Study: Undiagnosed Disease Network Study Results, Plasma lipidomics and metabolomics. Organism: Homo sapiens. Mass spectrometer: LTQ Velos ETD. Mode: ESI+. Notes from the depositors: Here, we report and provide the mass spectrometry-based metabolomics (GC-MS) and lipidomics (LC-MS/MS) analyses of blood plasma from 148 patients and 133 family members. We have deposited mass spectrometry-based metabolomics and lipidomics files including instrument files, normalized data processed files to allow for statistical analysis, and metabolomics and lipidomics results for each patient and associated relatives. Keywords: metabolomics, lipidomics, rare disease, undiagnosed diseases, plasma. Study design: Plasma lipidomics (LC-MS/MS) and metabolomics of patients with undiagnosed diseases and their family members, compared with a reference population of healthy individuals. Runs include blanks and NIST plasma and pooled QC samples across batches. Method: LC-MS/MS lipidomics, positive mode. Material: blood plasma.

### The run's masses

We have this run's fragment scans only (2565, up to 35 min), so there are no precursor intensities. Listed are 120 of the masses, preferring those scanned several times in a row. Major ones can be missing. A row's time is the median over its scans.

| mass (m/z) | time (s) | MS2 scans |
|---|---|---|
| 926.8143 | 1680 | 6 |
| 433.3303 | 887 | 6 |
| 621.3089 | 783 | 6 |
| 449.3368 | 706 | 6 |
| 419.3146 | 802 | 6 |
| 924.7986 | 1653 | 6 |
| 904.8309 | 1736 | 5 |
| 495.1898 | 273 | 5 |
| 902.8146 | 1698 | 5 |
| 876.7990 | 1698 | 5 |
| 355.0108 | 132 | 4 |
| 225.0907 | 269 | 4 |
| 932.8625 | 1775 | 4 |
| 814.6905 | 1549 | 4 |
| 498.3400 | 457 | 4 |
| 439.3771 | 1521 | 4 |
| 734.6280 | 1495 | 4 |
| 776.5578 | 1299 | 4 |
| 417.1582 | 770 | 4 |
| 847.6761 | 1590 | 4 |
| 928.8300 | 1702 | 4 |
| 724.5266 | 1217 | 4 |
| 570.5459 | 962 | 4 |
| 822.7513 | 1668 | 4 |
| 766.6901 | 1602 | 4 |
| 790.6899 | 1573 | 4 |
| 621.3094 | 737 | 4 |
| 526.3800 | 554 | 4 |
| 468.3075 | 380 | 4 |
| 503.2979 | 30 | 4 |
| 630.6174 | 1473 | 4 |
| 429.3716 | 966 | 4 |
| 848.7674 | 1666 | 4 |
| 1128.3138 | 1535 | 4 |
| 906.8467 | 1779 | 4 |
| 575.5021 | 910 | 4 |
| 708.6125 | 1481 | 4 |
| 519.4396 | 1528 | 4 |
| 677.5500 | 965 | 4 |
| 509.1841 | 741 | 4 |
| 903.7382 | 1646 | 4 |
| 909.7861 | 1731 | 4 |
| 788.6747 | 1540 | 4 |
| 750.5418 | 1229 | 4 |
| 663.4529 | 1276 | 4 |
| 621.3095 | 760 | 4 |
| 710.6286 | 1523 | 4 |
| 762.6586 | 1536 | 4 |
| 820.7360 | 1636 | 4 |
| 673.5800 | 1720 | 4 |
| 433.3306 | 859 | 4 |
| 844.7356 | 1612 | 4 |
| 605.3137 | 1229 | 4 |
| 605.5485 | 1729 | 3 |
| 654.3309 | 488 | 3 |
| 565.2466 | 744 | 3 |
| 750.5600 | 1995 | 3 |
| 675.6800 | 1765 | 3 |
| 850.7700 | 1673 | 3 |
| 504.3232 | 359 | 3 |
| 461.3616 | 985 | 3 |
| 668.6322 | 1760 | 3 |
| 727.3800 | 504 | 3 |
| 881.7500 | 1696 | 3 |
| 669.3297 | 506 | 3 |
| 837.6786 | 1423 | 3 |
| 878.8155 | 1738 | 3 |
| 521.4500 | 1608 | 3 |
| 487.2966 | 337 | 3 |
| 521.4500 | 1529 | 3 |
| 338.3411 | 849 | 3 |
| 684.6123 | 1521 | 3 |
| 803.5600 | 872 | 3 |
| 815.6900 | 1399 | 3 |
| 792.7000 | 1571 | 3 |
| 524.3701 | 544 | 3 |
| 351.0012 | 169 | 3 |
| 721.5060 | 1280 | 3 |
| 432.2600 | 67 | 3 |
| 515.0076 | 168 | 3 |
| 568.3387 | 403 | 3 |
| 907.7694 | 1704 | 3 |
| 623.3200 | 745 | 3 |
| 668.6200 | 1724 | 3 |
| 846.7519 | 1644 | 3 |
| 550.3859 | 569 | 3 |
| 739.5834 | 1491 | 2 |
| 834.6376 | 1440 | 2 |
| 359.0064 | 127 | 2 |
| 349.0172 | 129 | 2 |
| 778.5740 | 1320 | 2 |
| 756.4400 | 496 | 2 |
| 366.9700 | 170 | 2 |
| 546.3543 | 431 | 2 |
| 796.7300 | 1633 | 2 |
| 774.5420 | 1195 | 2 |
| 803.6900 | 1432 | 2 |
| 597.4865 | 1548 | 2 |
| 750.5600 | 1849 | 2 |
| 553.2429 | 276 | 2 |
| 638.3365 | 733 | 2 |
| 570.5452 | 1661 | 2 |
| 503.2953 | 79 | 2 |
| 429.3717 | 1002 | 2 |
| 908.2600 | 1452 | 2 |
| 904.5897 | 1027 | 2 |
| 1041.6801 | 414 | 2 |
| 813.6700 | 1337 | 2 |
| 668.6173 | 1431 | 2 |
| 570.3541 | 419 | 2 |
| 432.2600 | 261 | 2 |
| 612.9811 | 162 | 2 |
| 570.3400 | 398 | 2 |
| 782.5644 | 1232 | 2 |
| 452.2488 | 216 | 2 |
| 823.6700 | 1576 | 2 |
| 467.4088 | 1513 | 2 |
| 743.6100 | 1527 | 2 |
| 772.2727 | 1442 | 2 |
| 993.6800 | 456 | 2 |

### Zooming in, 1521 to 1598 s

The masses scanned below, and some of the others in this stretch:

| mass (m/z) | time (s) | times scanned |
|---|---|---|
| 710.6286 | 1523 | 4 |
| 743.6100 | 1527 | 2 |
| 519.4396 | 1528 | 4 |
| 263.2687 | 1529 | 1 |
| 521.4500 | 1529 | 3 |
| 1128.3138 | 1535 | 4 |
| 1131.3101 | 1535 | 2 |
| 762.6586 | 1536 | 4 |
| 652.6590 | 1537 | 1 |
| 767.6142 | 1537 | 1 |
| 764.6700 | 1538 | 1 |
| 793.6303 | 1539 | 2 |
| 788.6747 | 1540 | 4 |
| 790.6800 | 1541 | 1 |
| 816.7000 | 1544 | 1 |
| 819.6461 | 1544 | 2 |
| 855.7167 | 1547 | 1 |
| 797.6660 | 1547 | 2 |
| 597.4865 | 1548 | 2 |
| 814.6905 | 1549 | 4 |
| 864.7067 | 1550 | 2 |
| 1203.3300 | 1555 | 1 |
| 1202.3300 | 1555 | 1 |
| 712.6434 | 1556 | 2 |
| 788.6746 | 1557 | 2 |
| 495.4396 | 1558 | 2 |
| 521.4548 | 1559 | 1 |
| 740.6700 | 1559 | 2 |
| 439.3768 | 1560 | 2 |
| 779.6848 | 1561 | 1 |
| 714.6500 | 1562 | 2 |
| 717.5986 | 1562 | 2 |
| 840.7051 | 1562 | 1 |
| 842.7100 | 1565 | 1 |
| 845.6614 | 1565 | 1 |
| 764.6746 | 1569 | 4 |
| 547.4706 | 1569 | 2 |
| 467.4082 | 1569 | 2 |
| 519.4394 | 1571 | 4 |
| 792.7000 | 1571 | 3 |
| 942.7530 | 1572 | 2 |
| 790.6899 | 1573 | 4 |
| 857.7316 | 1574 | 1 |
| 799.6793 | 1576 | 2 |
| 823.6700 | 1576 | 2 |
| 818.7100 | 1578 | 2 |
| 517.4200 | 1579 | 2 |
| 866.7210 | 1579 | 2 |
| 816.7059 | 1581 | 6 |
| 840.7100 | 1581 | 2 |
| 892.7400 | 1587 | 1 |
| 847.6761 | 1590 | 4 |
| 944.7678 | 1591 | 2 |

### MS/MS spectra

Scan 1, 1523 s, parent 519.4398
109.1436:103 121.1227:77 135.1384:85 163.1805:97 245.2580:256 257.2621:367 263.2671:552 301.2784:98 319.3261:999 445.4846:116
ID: The ion is C33H59O4+. A better scan would help confirm this.

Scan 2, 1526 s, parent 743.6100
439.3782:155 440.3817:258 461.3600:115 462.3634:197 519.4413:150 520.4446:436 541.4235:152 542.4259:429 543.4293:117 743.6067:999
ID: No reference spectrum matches. No confident formula.

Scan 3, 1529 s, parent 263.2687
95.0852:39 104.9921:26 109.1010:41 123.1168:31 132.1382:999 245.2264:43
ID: Tentative composition C14H35N2O2+.
Fragment ions:
- 132.1382 = C7H18NO+
- 109.1010 = C8H13+

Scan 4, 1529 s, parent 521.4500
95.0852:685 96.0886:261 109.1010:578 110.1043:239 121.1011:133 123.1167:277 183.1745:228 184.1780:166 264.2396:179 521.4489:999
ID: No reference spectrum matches. No confident formula. By mass alone: 123.1167 C9H15+, 121.1011 C9H13+, 109.1010 C8H13+, 95.0852 C7H11+.

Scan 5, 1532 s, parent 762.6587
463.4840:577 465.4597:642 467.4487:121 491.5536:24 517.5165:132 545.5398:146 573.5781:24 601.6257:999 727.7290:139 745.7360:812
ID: The ion is C47H88NO6+. A better scan would help confirm this.

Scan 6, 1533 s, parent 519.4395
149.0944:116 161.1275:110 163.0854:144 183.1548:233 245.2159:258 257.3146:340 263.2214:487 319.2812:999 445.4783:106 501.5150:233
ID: The ion is C33H59O4+. A better scan would help confirm this.

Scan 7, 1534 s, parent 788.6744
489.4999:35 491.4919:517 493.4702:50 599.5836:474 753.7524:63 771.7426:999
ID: The ion is C49H90NO6+. A better scan would help confirm this. Some main peaks are unassigned, so the spectrum may be mixed.

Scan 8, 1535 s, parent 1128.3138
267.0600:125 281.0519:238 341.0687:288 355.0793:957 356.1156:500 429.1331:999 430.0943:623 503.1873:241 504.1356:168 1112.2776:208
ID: Reads as siloxane background ion. A better scan would help confirm this.

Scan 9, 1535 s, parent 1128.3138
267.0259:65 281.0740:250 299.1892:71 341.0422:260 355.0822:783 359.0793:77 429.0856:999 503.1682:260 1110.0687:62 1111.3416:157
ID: Reads as siloxane background ion. A better scan would help confirm this.

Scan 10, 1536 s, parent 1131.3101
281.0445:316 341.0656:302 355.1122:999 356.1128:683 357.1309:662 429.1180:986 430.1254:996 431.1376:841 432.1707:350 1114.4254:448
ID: Reads as siloxane background ion. A better scan would help confirm this.

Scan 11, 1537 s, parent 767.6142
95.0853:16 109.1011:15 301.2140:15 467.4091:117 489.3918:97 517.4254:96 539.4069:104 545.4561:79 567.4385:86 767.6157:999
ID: Ion C47H84NaO6+, likely [M+Na]+ of C47H84O6; structure open. Class: Glycerolipids.
Fragment ions:
- 767.6157 = C47H84NaO6+ precursor
- 567.4385 = C35H60NaO4+
- 545.4561 = C35H61O4+
- 539.4069 = C33H56NaO4+
- 517.4254 = C33H57O4+
- 467.4091 = C29H55O4+
- 301.2140 = C18H30NaO2+
- 109.1011 = C8H13+
- 95.0853 = C7H11+

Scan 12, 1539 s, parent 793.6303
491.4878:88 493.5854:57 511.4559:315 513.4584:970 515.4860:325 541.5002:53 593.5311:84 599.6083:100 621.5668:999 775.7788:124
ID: The ion is C49H86NaO6+. A better scan would help confirm this.

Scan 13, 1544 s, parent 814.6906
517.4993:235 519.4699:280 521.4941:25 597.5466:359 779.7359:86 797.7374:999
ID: The ion is C51H92NO6+. A better scan would help confirm this. Some main peaks are unassigned, so the spectrum may be mixed.

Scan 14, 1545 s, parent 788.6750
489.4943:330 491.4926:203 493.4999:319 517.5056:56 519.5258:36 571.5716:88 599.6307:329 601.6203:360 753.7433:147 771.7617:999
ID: The ion is C49H90NO6+. A better scan would help confirm this.

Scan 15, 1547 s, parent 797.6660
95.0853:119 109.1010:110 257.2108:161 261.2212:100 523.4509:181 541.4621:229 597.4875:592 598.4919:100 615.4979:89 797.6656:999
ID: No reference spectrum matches. No confident formula. By mass alone: 109.1010 C8H13+, 95.0853 C7H11+.

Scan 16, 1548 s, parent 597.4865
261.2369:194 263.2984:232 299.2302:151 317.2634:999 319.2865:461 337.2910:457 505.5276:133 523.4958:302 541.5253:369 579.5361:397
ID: The ion is C39H65O4+. A better scan would help confirm this.

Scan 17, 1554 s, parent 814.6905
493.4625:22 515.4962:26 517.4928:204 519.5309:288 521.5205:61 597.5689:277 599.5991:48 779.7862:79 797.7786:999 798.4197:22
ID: The ion is C51H92NO6+. A better scan would help confirm this. Some main peaks are unassigned, so the spectrum may be mixed.

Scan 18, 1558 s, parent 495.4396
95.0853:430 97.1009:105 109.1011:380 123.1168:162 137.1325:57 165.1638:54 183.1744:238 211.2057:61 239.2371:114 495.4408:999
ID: Tentative composition C31H59O4+.
Fragment ions:
- 495.4408 = C31H59O4+ precursor
- 239.2371 = C16H31O+
- 211.2057 = C14H27O+
- 183.1744 = C12H23O+
- 165.1638 = C12H21+
- 137.1325 = C10H17+
- 123.1168 = C9H15+
- 109.1011 = C8H13+
- 97.1009 = C7H13+
- 95.0853 = C7H11+

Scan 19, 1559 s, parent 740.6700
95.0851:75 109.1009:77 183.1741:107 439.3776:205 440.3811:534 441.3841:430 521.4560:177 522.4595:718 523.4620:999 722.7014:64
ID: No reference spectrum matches. No confident formula. By mass alone: 109.1009 C8H13+, 95.0851 C7H11+.

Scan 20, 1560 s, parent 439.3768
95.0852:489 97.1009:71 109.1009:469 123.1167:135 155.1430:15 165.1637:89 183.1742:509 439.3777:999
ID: Tentative composition C27H51O4+. Class: Glycerolipids.
Fragment ions:
- 439.3777 = C27H51O4+ precursor
- 183.1742 = C12H23O+
- 165.1637 = C12H21+
- 123.1167 = C9H15+
- 109.1009 = C8H13+
- 97.1009 = C7H13+
- 95.0852 = C7H11+

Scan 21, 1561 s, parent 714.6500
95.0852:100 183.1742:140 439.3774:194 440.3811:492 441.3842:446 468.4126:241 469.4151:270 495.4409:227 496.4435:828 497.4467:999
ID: Tentative composition C43H86NO6+. What was isolated is the M+2 isotope of that ion.

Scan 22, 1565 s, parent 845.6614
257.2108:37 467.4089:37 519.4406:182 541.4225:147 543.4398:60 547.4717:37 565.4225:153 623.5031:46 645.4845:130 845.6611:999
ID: Tentative composition C53H90NaO6+.
Fragment ions:
- 845.6611 = C53H90NaO6+ precursor
- 645.4845 = C41H66NaO4+
- 547.4717 = C35H63O4+
- 519.4406 = C33H59O4+
- 467.4089 = C29H55O4+
- 257.2108 = C15H29O3+

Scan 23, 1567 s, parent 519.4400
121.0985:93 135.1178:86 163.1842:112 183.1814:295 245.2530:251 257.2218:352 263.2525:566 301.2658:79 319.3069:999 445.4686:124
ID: The ion is C33H59O4+. A better scan would help confirm this.

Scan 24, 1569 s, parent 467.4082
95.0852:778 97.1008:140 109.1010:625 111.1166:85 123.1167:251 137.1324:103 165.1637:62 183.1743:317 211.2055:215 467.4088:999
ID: Tentative composition C29H55O4+. Class: Glycerolipids.
Fragment ions:
- 467.4088 = C29H55O4+ precursor
- 211.2055 = C14H27O+
- 183.1743 = C12H23O+
- 165.1637 = C12H21+
- 137.1324 = C10H17+
- 123.1167 = C9H15+
- 111.1166 = C8H15+
- 109.1010 = C8H13+
- 97.1008 = C7H13+
- 95.0852 = C7H11+

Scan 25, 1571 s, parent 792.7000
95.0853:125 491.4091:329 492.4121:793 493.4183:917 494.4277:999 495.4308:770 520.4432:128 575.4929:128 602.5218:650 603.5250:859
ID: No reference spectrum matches. No confident formula. By mass alone: 95.0853 C7H11+.

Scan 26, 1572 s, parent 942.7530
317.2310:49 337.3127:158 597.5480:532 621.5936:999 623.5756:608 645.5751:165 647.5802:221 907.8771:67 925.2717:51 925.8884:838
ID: Tentative composition C61H100NO6+.
Fragment ions:
- 623.5756 = C43H75O2+
- 621.5936 = C44H77O+
- 597.5480 = C40H71NO2+•
- 317.2310 = C17H33O5+

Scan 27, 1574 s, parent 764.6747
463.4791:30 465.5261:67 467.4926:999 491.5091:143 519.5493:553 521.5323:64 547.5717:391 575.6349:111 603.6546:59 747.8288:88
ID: The ion is C47H90NO6+. A better scan would help confirm this.

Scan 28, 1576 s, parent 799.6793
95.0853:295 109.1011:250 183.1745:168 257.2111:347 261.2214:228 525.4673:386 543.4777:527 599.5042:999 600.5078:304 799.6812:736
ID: Ion C51H91O6+, likely [M+H]+ of C51H90O6; structure open. Class: Glycerolipids.
Fragment ions:
- 799.6812 = C51H91O6+ precursor
- 599.5042 = C39H67O4+
- 543.4777 = C36H63O3+
- 525.4673 = C36H61O2+
- 261.2214 = C18H29O+
- 257.2111 = C15H29O3+
- 183.1745 = C12H23O+
- 109.1011 = C8H13+
- 95.0853 = C7H11+

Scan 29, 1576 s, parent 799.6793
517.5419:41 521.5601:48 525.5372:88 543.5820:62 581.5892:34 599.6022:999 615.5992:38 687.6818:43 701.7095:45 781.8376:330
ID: Tentative composition C51H91O6+. A better scan would help confirm this.

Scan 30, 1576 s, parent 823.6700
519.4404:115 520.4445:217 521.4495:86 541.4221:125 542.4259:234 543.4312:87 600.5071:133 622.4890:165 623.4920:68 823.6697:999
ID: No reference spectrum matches. No confident formula.

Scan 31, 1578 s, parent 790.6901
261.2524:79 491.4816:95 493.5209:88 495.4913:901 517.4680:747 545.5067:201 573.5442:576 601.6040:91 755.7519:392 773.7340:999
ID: Tentative composition C49H92NO6+. Class: Glycerolipids. A better scan would help confirm this.
Fragment ions:
- 573.5442 = C35H73O5+
- 495.4913 = C36H63+
- 491.4816 = C33H63O2+

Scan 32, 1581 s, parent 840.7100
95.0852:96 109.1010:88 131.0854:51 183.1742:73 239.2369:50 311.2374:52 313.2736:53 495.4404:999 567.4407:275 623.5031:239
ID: triacylglycerol; TG 50:6; C53H90O6; [M+NH4]+.
Fragment ions:
- 623.5031 = C41H67O4+
- 567.4407 = C37H59O4+
- 495.4404 = C31H59O4+
- 313.2736 = C19H37O3+
- 311.2374 = C22H31O+
- 239.2369 = C16H31O+
- 183.1742 = C12H23O+
- 131.0854 = C10H11+
- 109.1010 = C8H13+
- 95.0852 = C7H11+

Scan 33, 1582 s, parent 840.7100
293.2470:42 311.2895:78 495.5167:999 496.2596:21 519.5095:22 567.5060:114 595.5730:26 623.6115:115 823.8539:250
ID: The ion is C53H94NO6+. A better scan would help confirm this.

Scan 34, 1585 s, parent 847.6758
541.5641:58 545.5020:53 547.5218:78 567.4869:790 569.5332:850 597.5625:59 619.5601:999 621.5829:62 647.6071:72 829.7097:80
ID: Ion C53H92NaO6+, likely [M+Na]+ of C53H92O6; structure open. Class: Glycerolipids. A better scan would help confirm this.
Fragment ions:
- 647.6071 = C44H80NaO+
- 621.5829 = C40H77O4+
- 619.5601 = C38H76NaO4+
- 597.5625 = C41H73O2+

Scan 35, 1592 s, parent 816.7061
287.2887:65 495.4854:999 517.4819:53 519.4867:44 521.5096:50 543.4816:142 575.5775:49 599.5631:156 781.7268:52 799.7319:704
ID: This mass peaks at the same time as that of scan 28, and together they fit one molecule, C51H90O6, as [M+H]+ there and [M+NH4]+ here. The ion is then C51H94NO6+.

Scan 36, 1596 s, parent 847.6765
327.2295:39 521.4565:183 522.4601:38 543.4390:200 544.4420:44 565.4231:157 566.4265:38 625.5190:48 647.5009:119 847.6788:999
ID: Ion C53H92NaO6+, likely [M+Na]+ of C53H92O6; structure open. Class: Glycerolipids.
Fragment ions:
- 847.6788 = C53H92NaO6+ precursor
- 647.5009 = C41H68NaO4+
- 625.5190 = C41H69O4+
- 521.4565 = C33H61O4+
- 327.2295 = C20H32NaO2+

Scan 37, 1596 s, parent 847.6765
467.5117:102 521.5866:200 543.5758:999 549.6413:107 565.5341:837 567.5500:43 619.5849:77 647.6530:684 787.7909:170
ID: The ion is C53H92NaO6+. A better scan would help confirm this.

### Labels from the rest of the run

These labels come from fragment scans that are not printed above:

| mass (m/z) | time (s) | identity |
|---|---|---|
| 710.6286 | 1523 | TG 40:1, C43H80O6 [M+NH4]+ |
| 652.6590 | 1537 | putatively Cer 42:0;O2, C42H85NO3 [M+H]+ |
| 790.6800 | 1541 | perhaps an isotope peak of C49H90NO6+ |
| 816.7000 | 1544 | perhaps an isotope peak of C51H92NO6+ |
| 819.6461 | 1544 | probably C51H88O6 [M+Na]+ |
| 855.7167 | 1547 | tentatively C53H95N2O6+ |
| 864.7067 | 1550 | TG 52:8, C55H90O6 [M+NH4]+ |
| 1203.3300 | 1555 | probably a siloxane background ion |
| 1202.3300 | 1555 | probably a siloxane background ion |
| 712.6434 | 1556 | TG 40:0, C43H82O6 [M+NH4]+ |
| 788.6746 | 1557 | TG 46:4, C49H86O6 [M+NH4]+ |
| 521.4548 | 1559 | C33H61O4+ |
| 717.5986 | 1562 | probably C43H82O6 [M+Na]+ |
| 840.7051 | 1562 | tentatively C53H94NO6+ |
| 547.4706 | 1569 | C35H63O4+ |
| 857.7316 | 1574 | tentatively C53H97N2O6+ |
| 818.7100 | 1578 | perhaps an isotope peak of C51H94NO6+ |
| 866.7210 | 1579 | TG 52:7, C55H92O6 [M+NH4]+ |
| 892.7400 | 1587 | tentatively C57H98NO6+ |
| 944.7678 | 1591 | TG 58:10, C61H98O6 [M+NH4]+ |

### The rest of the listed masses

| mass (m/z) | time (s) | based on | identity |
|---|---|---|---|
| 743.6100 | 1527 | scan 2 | not assigned |
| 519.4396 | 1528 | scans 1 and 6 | probably C33H59O4+ |
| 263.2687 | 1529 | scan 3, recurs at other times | tentatively C14H35N2O2+ (perhaps background, or a peak's tail) |
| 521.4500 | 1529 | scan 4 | not assigned |
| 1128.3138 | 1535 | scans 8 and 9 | probably a siloxane background ion |
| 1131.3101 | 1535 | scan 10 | probably a siloxane background ion |
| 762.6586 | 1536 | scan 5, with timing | probably [M+NH4]+ of the molecule that gives 767.6142 (C47H84O6) |
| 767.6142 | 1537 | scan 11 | probably C47H84O6 [M+Na]+ |
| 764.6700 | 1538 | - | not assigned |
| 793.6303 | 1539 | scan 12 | probably C49H86NaO6+ |
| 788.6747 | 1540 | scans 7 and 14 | probably C49H90NO6+ (the spectrum may be mixed) |
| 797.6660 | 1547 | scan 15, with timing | probably [M+H]+ of the molecule that gives 819.6461 (C51H88O6) |
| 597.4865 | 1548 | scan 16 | probably C39H65O4+ |
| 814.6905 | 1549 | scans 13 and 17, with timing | probably [M+NH4]+ of the molecule that gives 819.6461 (C51H88O6) |
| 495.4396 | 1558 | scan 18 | tentatively C31H59O4+ |
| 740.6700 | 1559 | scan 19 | not assigned |
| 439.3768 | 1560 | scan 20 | tentatively C27H51O4+ |
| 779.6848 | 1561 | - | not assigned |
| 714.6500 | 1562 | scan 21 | perhaps an isotope peak of C43H86NO6+ |
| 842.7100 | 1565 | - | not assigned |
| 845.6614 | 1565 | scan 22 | tentatively C53H90NaO6+ |
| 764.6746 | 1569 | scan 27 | probably C47H90NO6+ |
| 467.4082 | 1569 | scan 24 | tentatively C29H55O4+ |
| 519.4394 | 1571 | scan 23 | probably C33H59O4+ |
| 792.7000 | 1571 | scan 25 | not assigned |
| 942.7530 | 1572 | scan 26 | tentatively C61H100NO6+ |
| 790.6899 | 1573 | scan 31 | tentatively C49H92NO6+ |
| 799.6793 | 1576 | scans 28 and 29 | probably C51H90O6 [M+H]+ |
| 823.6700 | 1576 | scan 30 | not assigned |
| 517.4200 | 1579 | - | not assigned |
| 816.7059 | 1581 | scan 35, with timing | probably [M+NH4]+ of the molecule that gives 799.6793 (C51H90O6) |
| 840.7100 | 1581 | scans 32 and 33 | TG 50:6, C53H90O6 [M+NH4]+ |
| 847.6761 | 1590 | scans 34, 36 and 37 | probably C53H92O6 [M+Na]+ |

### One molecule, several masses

- At 1537 s, 2 masses probably come from one molecule, C47H84O6: 767.6142 [M+Na]+ and 762.6586 [M+NH4]+.
- At 1544 s, 3 masses probably come from one molecule, C51H88O6: 819.6461 [M+Na]+, 797.6660 [M+H]+ and 814.6905 [M+NH4]+.
- At 1576 s, 2 masses probably come from one molecule, C51H90O6: 799.6793 [M+H]+ and 816.7059 [M+NH4]+.